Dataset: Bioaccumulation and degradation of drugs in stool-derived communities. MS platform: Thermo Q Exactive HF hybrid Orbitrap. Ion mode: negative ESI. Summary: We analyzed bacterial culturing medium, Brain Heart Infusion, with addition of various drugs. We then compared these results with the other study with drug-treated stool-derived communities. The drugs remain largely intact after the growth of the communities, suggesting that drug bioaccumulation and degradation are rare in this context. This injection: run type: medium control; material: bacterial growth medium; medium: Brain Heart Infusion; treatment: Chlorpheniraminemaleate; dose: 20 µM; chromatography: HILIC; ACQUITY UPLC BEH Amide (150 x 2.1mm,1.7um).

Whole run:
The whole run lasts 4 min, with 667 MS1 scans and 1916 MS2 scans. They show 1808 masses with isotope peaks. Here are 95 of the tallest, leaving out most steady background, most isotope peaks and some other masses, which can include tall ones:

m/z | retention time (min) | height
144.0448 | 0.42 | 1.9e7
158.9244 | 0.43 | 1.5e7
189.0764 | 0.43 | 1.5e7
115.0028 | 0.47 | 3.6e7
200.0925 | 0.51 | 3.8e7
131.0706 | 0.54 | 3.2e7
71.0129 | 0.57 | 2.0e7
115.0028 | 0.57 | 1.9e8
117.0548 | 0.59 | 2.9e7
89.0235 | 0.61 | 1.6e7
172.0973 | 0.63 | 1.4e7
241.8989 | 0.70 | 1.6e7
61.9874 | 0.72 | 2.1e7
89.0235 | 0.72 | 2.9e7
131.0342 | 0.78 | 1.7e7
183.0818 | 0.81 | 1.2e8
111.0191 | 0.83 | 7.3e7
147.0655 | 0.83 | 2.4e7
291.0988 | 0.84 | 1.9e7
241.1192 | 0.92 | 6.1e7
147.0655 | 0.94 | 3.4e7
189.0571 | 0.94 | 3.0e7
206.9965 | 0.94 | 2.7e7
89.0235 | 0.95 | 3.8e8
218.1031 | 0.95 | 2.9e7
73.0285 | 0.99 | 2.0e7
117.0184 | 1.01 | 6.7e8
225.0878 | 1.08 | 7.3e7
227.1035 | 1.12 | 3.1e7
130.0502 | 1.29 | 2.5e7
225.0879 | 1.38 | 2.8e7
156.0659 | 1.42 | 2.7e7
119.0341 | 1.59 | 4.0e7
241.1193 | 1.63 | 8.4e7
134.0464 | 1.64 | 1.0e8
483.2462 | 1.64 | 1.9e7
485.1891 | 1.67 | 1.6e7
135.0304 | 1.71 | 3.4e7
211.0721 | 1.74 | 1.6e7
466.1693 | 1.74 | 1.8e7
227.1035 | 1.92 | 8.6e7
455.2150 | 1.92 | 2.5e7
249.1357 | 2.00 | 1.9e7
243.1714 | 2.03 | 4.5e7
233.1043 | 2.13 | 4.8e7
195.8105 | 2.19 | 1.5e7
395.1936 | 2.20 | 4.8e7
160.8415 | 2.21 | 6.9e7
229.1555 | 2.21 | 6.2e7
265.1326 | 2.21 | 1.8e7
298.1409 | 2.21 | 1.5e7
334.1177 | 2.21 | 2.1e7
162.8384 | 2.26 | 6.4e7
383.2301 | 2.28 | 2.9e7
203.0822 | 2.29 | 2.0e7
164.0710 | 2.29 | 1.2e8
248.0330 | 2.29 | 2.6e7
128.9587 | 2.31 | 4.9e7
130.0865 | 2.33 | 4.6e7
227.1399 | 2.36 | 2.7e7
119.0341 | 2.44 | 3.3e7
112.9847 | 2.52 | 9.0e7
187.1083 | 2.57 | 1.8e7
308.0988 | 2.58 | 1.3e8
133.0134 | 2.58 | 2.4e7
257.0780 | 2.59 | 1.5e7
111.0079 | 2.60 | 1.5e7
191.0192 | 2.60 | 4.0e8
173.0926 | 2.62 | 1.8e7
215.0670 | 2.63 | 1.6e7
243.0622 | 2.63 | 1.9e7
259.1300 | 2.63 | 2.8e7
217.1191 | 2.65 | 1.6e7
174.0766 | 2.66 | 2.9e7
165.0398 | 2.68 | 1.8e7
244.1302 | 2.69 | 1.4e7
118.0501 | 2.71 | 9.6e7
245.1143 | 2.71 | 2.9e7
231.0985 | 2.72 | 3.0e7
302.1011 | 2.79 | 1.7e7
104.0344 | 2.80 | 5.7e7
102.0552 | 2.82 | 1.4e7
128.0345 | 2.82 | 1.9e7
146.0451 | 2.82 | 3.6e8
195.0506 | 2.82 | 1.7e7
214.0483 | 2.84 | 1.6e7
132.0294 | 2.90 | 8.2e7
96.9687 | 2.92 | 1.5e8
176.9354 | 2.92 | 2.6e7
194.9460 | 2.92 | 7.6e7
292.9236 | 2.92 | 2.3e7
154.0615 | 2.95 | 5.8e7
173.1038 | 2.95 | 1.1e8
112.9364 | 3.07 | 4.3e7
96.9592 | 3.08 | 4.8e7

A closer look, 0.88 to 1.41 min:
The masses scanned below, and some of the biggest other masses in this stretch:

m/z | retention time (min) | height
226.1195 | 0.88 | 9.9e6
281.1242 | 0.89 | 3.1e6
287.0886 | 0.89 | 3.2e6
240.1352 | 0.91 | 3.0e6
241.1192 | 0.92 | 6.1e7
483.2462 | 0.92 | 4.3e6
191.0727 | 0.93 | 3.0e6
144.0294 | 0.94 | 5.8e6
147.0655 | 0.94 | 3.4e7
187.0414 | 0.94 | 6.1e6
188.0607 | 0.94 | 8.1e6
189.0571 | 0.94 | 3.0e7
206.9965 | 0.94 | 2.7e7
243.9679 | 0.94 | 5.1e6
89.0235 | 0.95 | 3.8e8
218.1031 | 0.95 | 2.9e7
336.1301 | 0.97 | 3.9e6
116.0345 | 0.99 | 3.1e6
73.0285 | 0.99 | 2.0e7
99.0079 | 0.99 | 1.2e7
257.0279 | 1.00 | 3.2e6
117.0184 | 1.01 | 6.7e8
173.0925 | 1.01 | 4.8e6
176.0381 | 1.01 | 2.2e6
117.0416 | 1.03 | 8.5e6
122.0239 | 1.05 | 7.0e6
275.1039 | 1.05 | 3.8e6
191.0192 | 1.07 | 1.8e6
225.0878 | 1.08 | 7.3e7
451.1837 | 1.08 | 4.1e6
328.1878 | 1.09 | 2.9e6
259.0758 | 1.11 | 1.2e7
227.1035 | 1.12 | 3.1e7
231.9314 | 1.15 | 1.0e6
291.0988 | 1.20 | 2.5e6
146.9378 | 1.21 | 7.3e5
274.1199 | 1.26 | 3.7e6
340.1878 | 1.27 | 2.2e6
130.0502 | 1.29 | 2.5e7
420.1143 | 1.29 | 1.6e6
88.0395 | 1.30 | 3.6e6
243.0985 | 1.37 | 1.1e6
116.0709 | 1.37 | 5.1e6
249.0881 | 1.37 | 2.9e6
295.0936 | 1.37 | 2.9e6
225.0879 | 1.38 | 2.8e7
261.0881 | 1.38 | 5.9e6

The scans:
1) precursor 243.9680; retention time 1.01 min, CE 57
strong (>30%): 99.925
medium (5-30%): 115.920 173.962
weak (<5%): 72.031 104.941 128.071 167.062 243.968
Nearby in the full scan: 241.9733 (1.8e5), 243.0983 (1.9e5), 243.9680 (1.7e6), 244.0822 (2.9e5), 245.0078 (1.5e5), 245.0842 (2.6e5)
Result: Likely inorganic or metal-containing ion.

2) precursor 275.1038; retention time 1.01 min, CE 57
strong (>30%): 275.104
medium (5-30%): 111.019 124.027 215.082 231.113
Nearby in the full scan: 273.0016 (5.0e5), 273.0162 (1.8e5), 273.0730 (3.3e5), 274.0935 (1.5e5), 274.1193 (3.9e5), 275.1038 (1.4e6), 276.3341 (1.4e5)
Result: Best ion formula, uncertain: C14H15N2O4-. A better scan would help confirm this.
Peaks:
  111.019 C4H3N2O2- (C10H12O2 lost)
  215.082 C12H11N2O2- (C2H4O2 lost)
  231.113 C13H15N2O2- (CO2 lost)
  275.104 C14H15N2O4- (precursor)

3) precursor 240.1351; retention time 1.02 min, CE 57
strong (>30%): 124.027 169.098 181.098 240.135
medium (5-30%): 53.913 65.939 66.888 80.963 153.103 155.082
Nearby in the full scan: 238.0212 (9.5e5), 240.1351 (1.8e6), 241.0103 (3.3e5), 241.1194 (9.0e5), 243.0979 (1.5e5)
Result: Tentatively CC(C)CC1NC(=O)C(CCC(N)=O)NC1=O or a related isomer (C11H19N3O3, [M-H]-).
Peaks:
  153.103 C8H13N2O- (C3H5NO2 lost)
  155.082 C7H11N2O2- (C4H7NO lost)
  169.098 C8H13N2O2- (C3H5NO lost)
  181.098 C9H13N2O2- (C2H5NO lost)
  240.135 C11H18N3O3- (precursor)

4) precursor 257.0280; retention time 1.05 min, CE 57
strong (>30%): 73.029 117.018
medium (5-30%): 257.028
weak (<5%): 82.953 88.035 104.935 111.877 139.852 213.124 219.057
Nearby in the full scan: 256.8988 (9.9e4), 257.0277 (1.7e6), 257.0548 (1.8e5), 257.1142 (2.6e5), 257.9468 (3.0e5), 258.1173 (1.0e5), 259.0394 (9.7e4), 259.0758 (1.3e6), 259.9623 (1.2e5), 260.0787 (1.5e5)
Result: Best ion formula, uncertain: C10H9O8-.
Peaks:
  73.029 C3H5O2- (C7H4O6 lost)
  117.018 C4H5O4- (C6H4O4 lost)
  257.028 C10H9O8- (precursor)

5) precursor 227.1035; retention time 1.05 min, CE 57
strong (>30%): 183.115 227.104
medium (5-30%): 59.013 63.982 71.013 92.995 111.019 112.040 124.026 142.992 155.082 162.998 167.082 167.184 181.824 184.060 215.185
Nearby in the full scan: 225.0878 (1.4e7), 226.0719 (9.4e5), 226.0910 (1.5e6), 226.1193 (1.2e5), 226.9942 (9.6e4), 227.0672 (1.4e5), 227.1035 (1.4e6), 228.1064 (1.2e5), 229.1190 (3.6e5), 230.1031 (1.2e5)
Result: The ion is C10H15N2O4-.
Peaks:
  59.013 C2H3O2- (C8H12N2O2 lost)
  71.013 C3H3O2- (C7H12N2O2 lost)
  111.019 C4H3N2O2- (C6H12O2 lost)
  112.040 C5H6NO2- (C5H9NO2 lost)
  155.082 C7H11N2O2- (C3H4O2 lost)
  167.082 C8H11N2O2- (C2H4O2 lost)
  184.060 C8H10NO4- (C2H5N lost)
  227.104 C10H15N2O4- (precursor)

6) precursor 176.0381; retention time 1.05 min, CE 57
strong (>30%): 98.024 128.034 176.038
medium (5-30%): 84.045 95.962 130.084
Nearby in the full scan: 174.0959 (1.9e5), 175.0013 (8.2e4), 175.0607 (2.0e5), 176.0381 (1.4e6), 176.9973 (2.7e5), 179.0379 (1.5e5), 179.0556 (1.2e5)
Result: [M-H]- of C6H11NO3S, probably N-formyl-l-methionine, CSCCC(NC=O)C(=O)O. Likely class: Carboxylic acids and derivatives.
Chance of each structure for C6H11NO3S [M-H]-:
  N-formyl-l-methionine, CSCCC(NC=O)C(=O)O (0.74)
  not listed (0.26)
Peaks:
  84.045 C4H6NO- (C2H4O2S lost)
  98.024 C4H4NO2- (C2H6OS lost)
  128.034 C5H6NO3- (CH4S lost)
  176.038 C6H10NO3S- (precursor)

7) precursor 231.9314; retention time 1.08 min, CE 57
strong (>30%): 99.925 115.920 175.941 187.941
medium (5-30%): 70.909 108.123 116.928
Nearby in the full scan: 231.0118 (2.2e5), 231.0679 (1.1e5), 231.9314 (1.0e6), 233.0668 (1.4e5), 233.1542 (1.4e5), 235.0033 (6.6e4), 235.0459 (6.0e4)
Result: Likely inorganic or metal-containing ion.

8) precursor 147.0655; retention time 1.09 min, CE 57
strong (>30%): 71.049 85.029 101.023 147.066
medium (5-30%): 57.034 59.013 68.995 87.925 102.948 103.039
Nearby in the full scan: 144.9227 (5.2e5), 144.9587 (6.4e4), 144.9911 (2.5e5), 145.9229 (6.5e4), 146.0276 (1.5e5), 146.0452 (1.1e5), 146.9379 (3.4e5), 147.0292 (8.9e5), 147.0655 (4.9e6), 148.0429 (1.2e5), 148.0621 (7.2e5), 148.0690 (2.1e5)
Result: Best ion formula, uncertain: C6H11O4-.
Peaks:
  57.034 C3H5O- (C3H6O3 lost)
  59.013 C2H3O2- (C4H8O2 lost)
  71.049 C4H7O- (C2H4O3 lost)
  85.029 C4H5O2- (C2H6O2 lost)
  101.023 C4H5O3- (C2H6O lost)
  103.039 C4H7O3- (C2H4O lost)
  147.066 C6H11O4- (precursor)

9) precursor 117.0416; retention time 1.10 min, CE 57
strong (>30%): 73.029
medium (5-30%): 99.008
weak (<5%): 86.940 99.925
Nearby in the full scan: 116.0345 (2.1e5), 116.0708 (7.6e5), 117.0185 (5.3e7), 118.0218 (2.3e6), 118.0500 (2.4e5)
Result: Best ion formula, uncertain: C2H5N4O2-. A better scan would help confirm this. The spectrum may be mixed.
Chance of each structure for C2H6N4O2 [M-H]-:
  Biurea, NC(=O)NNC(N)=O (0.18)
  not listed (0.82)

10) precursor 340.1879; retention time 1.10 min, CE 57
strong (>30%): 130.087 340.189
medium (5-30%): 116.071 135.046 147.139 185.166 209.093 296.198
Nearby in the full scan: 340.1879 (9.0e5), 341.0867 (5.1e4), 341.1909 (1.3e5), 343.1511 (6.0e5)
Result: C16H26N3O5-; most likely C16H27N3O5 as [M-H]-. No structure assigned. A better scan would help confirm this.
Peaks:
  116.071 C5H10NO2-
  130.087 C6H12NO2-
  147.139 C8H19O2- (C8H7N3O3 lost)
  185.166 C10H21N2O- (C6H5NO4 lost)
  209.093 C10H13N2O3- (C6H13NO2 lost)
  296.198 C15H26N3O3- (CO2 lost)
  340.189 C16H26N3O5- (precursor)

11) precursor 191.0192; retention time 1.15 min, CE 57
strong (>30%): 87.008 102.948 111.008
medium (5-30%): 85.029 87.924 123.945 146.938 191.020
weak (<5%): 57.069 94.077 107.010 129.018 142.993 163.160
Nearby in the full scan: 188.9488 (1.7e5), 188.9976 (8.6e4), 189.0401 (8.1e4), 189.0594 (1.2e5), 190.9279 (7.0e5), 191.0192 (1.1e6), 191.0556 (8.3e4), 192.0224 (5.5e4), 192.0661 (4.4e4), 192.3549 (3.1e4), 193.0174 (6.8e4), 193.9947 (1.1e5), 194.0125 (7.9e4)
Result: [M-H]- of C6H8O7, probably Citric acid, O=C(O)CC(O)(CC(=O)O)C(=O)O.
Chance of each structure for C6H8O7 [M-H]-:
  Citric acid, O=C(O)CC(O)(CC(=O)O)C(=O)O (0.87)
  not listed (0.13)
Peaks:
  85.029 C4H5O2- (C2H2O5 lost)
  87.008 C3H3O3- (C3H4O4 lost)
  111.008 C5H3O3- (CH4O4 lost)
  129.018 C5H5O4- (CH2O3 lost)
  191.020 C6H7O7- (precursor)

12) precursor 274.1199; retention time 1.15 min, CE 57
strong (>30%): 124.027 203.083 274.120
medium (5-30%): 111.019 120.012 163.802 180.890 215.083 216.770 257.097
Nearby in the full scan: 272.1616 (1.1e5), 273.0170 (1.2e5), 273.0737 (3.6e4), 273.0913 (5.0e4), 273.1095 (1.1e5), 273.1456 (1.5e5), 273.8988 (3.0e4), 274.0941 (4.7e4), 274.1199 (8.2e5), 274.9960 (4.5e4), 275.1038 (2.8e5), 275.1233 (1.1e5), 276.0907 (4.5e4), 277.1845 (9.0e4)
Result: Tentatively Cyclo(S-Phe-S-Gln), NC(=O)CCC1NC(=O)C(Cc2ccccc2)NC1=O or a related isomer (C14H17N3O3, [M-H]-).
Peaks:
  111.019 C4H3N2O2- (C10H13NO lost)
  203.083 C11H11N2O2- (C3H5NO lost)
  215.083 C12H11N2O2- (C2H5NO lost)
  274.120 C14H16N3O3- (precursor)

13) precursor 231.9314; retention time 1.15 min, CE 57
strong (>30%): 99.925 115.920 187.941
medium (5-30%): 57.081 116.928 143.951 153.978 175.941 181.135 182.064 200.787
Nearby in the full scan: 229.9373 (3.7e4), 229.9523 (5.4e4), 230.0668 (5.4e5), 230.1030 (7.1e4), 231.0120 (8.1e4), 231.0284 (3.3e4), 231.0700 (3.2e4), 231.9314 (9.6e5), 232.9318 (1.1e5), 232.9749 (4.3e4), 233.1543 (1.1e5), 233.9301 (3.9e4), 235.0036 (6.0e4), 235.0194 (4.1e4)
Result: Likely inorganic or metal-containing ion.

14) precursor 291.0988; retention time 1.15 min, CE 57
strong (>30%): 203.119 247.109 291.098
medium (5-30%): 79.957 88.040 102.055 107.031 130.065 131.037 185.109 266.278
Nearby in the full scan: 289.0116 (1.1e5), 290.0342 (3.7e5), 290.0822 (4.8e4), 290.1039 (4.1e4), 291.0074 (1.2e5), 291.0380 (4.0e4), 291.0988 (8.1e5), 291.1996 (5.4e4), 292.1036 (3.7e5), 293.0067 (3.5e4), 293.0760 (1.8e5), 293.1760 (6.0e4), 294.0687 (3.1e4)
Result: Neutral losses: CO2 to 247.109. Formula: undetermined. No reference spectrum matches.

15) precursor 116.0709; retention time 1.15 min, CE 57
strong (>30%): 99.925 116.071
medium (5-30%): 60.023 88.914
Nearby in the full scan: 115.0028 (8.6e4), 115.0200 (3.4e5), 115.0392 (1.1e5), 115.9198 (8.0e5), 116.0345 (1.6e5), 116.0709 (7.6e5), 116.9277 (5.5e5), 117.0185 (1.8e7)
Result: Best ion formula, uncertain: C5H10NO2-. Possibly formed in the source. The spectrum may be mixed.

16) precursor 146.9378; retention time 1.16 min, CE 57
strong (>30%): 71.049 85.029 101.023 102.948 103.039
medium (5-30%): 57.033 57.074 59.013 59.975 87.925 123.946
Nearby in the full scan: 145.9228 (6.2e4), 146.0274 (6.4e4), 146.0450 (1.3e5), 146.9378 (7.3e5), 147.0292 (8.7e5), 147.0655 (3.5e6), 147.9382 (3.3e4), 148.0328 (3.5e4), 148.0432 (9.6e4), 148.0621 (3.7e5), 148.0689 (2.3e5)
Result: Neutral losses: CO2 to 102.948. Formula: undetermined. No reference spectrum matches. The spectrum may be mixed.

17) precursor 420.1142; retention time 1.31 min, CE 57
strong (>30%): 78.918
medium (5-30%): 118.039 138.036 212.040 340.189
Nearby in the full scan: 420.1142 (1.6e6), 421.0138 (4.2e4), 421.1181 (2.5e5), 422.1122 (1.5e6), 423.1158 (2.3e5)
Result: Best ion formula, uncertain: C17H23BrN7O-. A better scan would help confirm this.
Peaks:
  78.918 Br-
  118.039 C6H4N3-
  212.040 C5H15BrN3O-
  340.189 C17H22N7O- (HBr lost)

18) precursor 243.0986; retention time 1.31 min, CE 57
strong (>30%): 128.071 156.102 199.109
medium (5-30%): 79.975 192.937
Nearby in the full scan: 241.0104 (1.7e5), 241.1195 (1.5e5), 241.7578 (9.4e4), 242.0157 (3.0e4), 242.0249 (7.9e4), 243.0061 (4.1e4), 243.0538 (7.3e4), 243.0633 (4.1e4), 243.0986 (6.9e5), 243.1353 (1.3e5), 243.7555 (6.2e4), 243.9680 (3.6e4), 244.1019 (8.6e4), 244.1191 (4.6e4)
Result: Best ion formula, uncertain: C10H15N2O5-. Likely class: Carboxylic acids and derivatives.
Peaks:
  128.071 C6H10NO2- (C4H5NO3 lost)
  156.102 C8H14NO2- (C2HNO3 lost)
  199.109 C9H15N2O3- (CO2 lost)

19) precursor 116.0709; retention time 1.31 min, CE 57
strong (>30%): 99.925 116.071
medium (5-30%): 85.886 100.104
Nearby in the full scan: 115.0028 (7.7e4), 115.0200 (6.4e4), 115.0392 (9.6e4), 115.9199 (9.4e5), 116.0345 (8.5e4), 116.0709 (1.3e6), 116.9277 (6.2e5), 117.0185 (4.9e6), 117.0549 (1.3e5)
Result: Best ion formula, uncertain: C5H10NO2-. Possibly formed in the source.

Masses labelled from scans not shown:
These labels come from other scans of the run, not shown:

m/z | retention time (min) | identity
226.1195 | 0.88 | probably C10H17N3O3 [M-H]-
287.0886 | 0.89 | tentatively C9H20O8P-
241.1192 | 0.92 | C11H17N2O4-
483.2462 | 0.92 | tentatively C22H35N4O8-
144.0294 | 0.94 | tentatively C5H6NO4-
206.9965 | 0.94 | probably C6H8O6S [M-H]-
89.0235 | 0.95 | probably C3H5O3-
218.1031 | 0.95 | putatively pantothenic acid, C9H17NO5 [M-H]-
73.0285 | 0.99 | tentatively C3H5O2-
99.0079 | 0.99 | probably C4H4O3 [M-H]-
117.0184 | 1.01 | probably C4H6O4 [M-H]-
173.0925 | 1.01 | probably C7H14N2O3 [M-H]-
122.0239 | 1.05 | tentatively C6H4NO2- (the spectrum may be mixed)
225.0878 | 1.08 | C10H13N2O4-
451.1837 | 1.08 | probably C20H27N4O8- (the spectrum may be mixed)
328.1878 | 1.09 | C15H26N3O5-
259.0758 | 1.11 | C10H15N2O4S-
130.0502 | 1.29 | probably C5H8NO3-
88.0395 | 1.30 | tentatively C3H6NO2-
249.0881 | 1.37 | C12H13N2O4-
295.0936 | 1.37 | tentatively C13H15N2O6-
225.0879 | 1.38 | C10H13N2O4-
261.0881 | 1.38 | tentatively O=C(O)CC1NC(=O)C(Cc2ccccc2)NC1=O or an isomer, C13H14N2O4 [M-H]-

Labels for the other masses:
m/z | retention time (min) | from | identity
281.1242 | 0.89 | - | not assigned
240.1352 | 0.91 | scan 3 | tentatively CC(C)CC1NC(=O)C(CCC(N)=O)NC1=O or an isomer, C11H19N3O3 [M-H]-
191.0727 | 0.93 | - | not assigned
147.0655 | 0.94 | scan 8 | tentatively C6H11O4-
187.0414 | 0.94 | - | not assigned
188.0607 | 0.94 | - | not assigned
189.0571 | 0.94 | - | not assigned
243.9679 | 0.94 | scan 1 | probably an inorganic or metal-containing ion
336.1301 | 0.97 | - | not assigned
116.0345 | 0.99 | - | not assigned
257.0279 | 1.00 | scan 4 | tentatively C10H9O8-
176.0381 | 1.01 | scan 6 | likely N-formyl-l-methionine, C6H11NO3S [M-H]-
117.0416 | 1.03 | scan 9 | tentatively C2H5N4O2- (the spectrum may be mixed)
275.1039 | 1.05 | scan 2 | tentatively C14H15N2O4-
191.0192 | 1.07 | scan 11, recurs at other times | likely Citric acid, C6H8O7 [M-H]- (perhaps background, or a peak's tail)
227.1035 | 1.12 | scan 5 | C10H15N2O4-
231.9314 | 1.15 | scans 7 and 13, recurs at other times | probably an inorganic or metal-containing ion (perhaps background, or a peak's tail)
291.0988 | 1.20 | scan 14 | not assigned
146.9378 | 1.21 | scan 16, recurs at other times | not assigned (perhaps background, or a peak's tail)
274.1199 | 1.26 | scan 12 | tentatively Cyclo(S-Phe-S-Gln) or an isomer, C14H17N3O3 [M-H]-
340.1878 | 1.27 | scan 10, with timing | C16H26N3O5-, probably an in-source fragment of the molecule that gives 420.1143 (tentatively C17H23BrN7O-)
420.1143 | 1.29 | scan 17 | tentatively C17H23BrN7O-
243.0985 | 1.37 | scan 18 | tentatively C10H15N2O5-
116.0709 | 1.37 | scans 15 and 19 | tentatively C5H10NO2- (the spectrum may be mixed)